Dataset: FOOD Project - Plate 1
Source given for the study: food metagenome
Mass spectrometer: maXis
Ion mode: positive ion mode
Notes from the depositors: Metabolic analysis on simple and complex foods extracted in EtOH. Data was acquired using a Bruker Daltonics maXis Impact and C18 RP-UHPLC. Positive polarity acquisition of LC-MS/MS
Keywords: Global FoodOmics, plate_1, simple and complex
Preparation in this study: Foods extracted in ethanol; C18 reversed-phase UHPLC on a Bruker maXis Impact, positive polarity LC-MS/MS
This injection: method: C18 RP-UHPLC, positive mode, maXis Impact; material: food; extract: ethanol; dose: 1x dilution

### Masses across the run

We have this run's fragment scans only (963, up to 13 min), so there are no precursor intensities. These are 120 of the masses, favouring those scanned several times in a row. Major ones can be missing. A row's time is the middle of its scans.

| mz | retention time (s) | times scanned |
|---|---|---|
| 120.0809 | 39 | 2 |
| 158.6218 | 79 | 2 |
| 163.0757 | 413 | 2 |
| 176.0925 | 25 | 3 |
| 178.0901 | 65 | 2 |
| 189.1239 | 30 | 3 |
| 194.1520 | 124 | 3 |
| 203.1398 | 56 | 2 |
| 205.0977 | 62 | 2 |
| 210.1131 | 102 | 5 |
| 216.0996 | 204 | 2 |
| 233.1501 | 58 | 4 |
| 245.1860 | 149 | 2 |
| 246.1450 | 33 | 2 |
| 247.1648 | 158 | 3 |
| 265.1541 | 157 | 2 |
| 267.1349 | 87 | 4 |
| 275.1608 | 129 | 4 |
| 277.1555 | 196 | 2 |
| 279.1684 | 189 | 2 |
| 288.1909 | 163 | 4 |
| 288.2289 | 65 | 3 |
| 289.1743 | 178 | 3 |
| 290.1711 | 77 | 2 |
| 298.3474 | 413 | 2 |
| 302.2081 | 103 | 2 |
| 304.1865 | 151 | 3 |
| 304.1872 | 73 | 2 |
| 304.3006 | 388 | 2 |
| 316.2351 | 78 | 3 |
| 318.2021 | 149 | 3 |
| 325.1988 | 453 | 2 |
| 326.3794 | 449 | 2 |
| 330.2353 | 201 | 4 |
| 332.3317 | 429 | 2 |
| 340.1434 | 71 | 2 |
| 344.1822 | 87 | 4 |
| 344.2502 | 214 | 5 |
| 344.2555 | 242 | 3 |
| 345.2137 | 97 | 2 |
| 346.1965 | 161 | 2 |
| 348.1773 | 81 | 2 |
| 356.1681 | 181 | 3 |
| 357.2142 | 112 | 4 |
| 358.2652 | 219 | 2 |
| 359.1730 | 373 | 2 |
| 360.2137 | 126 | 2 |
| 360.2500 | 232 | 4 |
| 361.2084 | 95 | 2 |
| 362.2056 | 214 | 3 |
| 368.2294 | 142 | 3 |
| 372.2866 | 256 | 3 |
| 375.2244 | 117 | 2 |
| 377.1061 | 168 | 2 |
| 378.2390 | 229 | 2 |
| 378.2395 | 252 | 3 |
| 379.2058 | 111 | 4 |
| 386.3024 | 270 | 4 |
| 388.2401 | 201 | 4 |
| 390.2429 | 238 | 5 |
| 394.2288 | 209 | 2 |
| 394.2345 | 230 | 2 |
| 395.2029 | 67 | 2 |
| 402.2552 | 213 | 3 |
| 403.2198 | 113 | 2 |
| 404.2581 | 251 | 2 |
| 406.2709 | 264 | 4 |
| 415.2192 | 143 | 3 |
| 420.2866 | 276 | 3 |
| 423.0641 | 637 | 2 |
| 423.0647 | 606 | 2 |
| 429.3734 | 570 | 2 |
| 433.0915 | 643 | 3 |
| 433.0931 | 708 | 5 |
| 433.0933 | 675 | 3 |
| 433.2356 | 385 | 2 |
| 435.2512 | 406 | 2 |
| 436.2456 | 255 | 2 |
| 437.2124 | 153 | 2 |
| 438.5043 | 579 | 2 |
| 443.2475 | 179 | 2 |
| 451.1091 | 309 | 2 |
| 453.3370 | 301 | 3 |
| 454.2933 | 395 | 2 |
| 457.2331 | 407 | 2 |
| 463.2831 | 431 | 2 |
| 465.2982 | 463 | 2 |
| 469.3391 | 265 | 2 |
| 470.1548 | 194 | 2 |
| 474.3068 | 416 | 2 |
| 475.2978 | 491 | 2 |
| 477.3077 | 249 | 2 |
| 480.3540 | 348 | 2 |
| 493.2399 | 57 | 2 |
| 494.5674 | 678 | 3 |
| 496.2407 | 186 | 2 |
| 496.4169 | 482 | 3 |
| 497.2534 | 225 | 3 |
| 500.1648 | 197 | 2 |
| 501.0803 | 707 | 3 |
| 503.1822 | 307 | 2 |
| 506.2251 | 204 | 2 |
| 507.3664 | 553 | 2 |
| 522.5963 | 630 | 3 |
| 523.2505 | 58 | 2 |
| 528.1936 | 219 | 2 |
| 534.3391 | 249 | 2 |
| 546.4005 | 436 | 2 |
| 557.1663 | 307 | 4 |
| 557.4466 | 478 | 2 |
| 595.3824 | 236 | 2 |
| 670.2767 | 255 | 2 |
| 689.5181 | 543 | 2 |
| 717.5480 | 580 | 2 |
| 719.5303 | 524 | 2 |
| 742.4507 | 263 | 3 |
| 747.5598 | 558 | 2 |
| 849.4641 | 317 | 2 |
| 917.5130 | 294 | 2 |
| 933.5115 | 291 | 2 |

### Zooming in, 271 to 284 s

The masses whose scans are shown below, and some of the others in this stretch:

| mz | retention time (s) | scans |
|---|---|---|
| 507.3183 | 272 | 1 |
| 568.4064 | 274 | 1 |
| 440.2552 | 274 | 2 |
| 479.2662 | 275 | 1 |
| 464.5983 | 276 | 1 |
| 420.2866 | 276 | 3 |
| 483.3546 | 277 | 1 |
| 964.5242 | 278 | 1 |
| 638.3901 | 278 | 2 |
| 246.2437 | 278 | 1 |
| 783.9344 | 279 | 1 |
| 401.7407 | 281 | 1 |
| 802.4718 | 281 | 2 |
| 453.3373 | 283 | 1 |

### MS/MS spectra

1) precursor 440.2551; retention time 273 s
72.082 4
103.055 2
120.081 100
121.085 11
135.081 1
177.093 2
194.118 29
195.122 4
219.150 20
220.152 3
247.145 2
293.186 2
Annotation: Ion C25H34N3O4+, likely [M+H]+ of C25H33N3O4; structure open.
Possible structures for C25H33N3O4 [M+H]+ (probability):
- CCOC(=O)C(Cc1ccccc1)NC(=O)C(NC(=O)C(N)Cc1ccccc1)C(C)C (in silico): 0.20
- something else: 0.80
Assigned peaks:
- 194.118 = C11H16NO2+
- 219.150 = C13H19N2O+

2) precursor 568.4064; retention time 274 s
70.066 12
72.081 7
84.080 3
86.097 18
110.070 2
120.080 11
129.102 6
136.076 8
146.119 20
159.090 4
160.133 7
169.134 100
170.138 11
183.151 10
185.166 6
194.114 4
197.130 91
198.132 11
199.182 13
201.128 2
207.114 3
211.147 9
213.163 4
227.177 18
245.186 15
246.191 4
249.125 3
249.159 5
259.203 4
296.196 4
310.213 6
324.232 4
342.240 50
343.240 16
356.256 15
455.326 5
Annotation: Small ions: 169.134 C9H17N2O+, 160.133 C8H18NO2+, 146.119 C7H16NO2+, 136.076 C8H10NO+, 86.097 C5H12N+, 72.081 C4H10N+, 70.066 C4H8N+. Possible markers: 86.097 (leucine or isoleucine immonium).

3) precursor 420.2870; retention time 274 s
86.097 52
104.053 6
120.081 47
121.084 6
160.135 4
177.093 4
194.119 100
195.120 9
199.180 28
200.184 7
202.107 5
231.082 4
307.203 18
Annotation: Ion C23H38N3O4+, likely [M+H]+ of C23H37N3O4; structure open. Class: Polypeptides.
Possible structures for C23H37N3O4 [M+H]+ (probability):
- CCOC(=O)C(Cc1ccccc1)NC(=O)C(CC(C)C)NC(=O)C(N)CC(C)C (in silico): 0.11
- CCOC(=O)C(Cc1ccccc1)NC(=O)C(CC(C)C)NC(=O)C(N)C(C)CC (in silico): 0.04
- something else: 0.85
Assigned peaks:
- 86.097 = C5H12N+
- 194.119 = C11H16NO2+
- 202.107 = C9H16NO4+
- 307.203 = C17H27N2O3+

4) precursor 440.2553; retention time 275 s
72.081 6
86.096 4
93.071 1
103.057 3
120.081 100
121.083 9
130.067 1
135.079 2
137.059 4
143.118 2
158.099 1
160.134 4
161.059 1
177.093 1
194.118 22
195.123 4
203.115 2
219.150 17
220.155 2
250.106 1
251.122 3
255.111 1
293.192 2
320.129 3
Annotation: Ion C25H34N3O4+, likely [M+H]+ of C25H33N3O4; structure open.
Possible structures for C25H33N3O4 [M+H]+ (probability):
- CCOC(=O)C(Cc1ccccc1)NC(=O)C(NC(=O)C(N)Cc1ccccc1)C(C)C (in silico): 0.20
- something else: 0.80
Assigned peaks:
- 72.081 = C4H10N+
- 86.096 = C5H12N+
- 137.059 = C8H9O2+
- 194.118 = C11H16NO2+
- 219.150 = C13H19N2O+

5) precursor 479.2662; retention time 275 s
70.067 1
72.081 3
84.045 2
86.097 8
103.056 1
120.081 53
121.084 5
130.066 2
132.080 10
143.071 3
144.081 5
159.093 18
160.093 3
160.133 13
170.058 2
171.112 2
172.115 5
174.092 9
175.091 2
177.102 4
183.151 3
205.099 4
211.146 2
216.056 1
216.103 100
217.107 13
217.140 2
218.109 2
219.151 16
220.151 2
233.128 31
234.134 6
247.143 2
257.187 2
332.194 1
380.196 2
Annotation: Ion formula probably C27H35N4O4+.
Assigned peaks:
- 86.097 = C5H12N+
- 132.080 = C9H10N+
- 144.081 = C10H10N+
- 160.133 = C8H18NO2+
- 174.092 = C11H12NO+
- 216.103 = C13H14NO2+
- 233.128 = C13H17N2O2+

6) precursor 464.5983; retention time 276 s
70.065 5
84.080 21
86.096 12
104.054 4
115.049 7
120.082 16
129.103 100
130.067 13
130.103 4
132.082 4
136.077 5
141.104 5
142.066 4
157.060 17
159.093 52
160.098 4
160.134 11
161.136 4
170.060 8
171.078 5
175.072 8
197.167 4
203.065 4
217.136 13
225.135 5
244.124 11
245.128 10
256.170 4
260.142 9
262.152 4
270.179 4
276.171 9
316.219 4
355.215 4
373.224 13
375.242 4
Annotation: Small ions: 160.134 C8H18NO2+, 159.093 C10H11N2+, 86.096 C5H12N+. Possible markers: 159.093 (tryptophan immonium).

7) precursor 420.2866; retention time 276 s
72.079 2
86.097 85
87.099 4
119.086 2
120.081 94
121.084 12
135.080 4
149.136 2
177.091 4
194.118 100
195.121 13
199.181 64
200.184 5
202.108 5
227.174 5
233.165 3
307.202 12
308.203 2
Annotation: Ion C23H38N3O4+, likely [M+H]+ of C23H37N3O4; structure open. Class: Polypeptides.
Possible structures for C23H37N3O4 [M+H]+ (probability):
- CCOC(=O)C(Cc1ccccc1)NC(=O)C(CC(C)C)NC(=O)C(N)CC(C)C (in silico): 0.11
- CCOC(=O)C(Cc1ccccc1)NC(=O)C(CC(C)C)NC(=O)C(N)C(C)CC (in silico): 0.04
- something else: 0.85
Assigned peaks:
- 86.097 = C5H12N+
- 177.091 = C11H13O2+
- 194.118 = C11H16NO2+
- 199.181 = C11H23N2O+
- 202.108 = C9H16NO4+
- 307.202 = C17H27N2O3+

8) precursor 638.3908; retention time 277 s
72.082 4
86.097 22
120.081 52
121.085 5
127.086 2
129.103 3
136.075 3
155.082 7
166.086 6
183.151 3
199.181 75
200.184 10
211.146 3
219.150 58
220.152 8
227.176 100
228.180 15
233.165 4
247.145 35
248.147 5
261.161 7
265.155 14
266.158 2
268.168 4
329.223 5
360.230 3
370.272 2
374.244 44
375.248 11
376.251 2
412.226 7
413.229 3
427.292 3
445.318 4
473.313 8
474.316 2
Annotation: Ion C35H52N5O6+, likely [M+H]+ of C35H51N5O6; structure open.
Assigned peaks:
- 86.097 = C5H12N+
- 155.082 = C7H11N2O2+
- 166.086 = C9H12NO2+
- 199.181 = C11H23N2O+
- 219.150 = C13H19N2O+
- 227.176 = C12H23N2O2+
- 247.145 = C14H19N2O2+
- 261.161 = C15H21N2O2+
- 265.155 = C14H21N2O3+
- 329.223 = C20H29N2O2+
- 374.244 = C21H32N3O3+
- 473.313 = C26H41N4O4+

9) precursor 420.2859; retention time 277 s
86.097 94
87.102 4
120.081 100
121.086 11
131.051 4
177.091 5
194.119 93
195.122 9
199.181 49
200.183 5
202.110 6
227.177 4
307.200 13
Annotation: Ion C23H38N3O4+, likely [M+H]+ of C23H37N3O4; structure open. Class: Polypeptides.
Possible structures for C23H37N3O4 [M+H]+ (probability):
- CCOC(=O)C(Cc1ccccc1)NC(=O)C(CC(C)C)NC(=O)C(N)CC(C)C (in silico): 0.11
- CCOC(=O)C(Cc1ccccc1)NC(=O)C(CC(C)C)NC(=O)C(N)C(C)CC (in silico): 0.04
- something else: 0.85
Assigned peaks:
- 86.097 = C5H12N+
- 177.091 = C11H13O2+
- 194.119 = C11H16NO2+
- 199.181 = C11H23N2O+

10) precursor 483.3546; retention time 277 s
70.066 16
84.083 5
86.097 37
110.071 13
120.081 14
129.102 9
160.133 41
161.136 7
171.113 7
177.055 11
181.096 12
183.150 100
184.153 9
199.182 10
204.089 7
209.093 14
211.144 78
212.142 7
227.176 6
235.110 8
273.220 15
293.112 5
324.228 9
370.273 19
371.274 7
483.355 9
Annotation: Ion formula probably C25H47N4O5+.
Assigned peaks:
- 70.066 = C4H8N+
- 86.097 = C5H12N+
- 110.071 = C5H8N3+
- 160.133 = C8H18NO2+
- 171.113 = C8H15N2O2+
- 177.055 = C10H9O3+
- 183.150 = C10H19N2O+
- 199.182 = C11H23N2O+
- 209.093 = C10H13N2O3+
- 211.144 = C11H19N2O2+
- 227.176 = C12H23N2O2+
- 273.220 = C17H27N3+•
- 324.228 = C17H30N3O3+
- 483.355 = C25H47N4O5+ precursor

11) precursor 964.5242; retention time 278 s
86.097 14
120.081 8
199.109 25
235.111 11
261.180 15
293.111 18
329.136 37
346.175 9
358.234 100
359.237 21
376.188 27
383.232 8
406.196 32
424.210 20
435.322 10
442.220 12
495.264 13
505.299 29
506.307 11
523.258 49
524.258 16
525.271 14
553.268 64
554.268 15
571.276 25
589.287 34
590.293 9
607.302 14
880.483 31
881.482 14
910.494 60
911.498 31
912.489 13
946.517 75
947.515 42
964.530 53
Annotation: Precursor loses H2O to 946.517, 3 H2O to 910.494. Small ions: 86.097 C5H12N+.

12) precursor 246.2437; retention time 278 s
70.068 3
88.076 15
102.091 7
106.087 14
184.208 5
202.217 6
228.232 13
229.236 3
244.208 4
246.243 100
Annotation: The ion is C14H32NO2+.
Assigned peaks:
- 202.217 = C12H28NO+ loss of C2H4O
- 228.232 = C14H30NO+ loss of H2O
- 246.243 = C14H32NO2+ precursor

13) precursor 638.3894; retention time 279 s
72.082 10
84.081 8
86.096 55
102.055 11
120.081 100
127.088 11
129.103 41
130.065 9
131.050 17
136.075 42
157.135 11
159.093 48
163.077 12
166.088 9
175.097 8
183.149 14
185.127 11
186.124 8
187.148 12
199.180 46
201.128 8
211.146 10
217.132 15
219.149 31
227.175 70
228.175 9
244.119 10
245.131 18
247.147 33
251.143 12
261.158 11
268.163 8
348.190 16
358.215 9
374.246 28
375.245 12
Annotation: Ion C35H52N5O6+, likely [M+H]+ of C35H51N5O6; structure open. This scan alone may not settle the call.
Assigned peaks:
- 84.081 = C5H10N+
- 86.096 = C5H12N+
- 102.055 = C4H8NO2+
- 127.088 = C6H11N2O+
- 130.065 = C9H8N+
- 131.050 = C9H7O+
- 136.075 = C8H10NO+
- 157.135 = C8H17N2O+
- 163.077 = C10H11O2+
- 175.097 = C8H15O4+
- 183.149 = C10H19N2O+
- 186.124 = C8H16N3O2+
- 187.148 = C14H19+
- 199.180 = C11H23N2O+
- 201.128 = C14H17O+
- 219.149 = C13H19N2O+
- 227.175 = C12H23N2O2+
- 228.175 = C16H22N+
- 251.143 = C18H19O+
- 268.163 = C8H22N5O5+
- 374.246 = C21H32N3O3+
- 375.245 = C25H31N2O+

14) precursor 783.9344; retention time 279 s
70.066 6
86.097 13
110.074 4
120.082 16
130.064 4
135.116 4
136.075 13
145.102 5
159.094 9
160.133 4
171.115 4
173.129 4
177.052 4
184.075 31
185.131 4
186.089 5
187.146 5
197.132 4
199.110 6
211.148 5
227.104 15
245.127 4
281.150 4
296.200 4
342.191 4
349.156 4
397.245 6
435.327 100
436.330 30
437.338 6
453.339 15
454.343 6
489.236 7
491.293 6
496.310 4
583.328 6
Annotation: Small ions: 145.102 C11H13+, 86.097 C5H12N+, 70.066 C4H8N+.

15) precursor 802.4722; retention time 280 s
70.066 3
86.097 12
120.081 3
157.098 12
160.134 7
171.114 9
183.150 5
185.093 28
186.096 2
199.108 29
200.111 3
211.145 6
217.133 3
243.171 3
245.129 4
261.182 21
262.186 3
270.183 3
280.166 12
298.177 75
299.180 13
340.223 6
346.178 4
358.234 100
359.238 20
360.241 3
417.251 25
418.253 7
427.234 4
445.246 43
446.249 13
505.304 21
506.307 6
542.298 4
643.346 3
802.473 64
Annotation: Small ions: 171.114 C8H15N2O2+, 160.134 C8H18NO2+, 86.097 C5H12N+.

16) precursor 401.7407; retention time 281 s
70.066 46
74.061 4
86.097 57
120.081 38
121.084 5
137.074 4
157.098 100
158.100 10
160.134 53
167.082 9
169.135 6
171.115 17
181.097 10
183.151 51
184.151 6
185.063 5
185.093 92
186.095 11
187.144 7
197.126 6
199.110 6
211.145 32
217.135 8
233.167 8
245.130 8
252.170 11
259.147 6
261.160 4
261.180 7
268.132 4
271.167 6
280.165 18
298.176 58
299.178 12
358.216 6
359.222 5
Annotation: Small ions: 167.082 C8H11N2O2+, 160.134 C8H18NO2+, 157.098 C7H13N2O2+, 86.097 C5H12N+, 70.066 C4H8N+. Possible markers: 86.097 (leucine or isoleucine immonium), 70.066 (proline immonium).

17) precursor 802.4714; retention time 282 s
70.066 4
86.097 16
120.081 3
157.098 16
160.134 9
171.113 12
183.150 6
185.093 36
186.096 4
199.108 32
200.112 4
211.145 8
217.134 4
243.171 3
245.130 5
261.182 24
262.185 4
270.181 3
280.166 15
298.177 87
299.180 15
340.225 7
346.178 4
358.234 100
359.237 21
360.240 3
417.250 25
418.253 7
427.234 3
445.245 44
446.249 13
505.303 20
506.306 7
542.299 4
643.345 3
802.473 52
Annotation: Small ions: 171.113 C8H15N2O2+, 160.134 C8H18NO2+, 157.098 C7H13N2O2+, 86.097 C5H12N+. Possible markers: 86.097 (leucine or isoleucine immonium).

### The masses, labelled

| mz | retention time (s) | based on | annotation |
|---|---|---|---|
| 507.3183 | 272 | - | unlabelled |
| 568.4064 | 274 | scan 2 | unlabelled |
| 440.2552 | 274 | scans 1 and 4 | probably C25H33N3O4 [M+H]+ |
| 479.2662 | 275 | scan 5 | tentatively C27H35N4O4+ |
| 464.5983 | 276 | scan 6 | unlabelled |
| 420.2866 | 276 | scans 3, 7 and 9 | probably C23H37N3O4 [M+H]+ |
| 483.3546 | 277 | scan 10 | tentatively C25H47N4O5+ |
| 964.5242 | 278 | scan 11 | unlabelled |
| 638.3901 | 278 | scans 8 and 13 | probably C35H51N5O6 [M+H]+ |
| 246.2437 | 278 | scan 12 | C14H32NO2+ |
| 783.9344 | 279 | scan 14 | unlabelled |
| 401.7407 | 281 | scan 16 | unlabelled |
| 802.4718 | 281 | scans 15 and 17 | unlabelled |
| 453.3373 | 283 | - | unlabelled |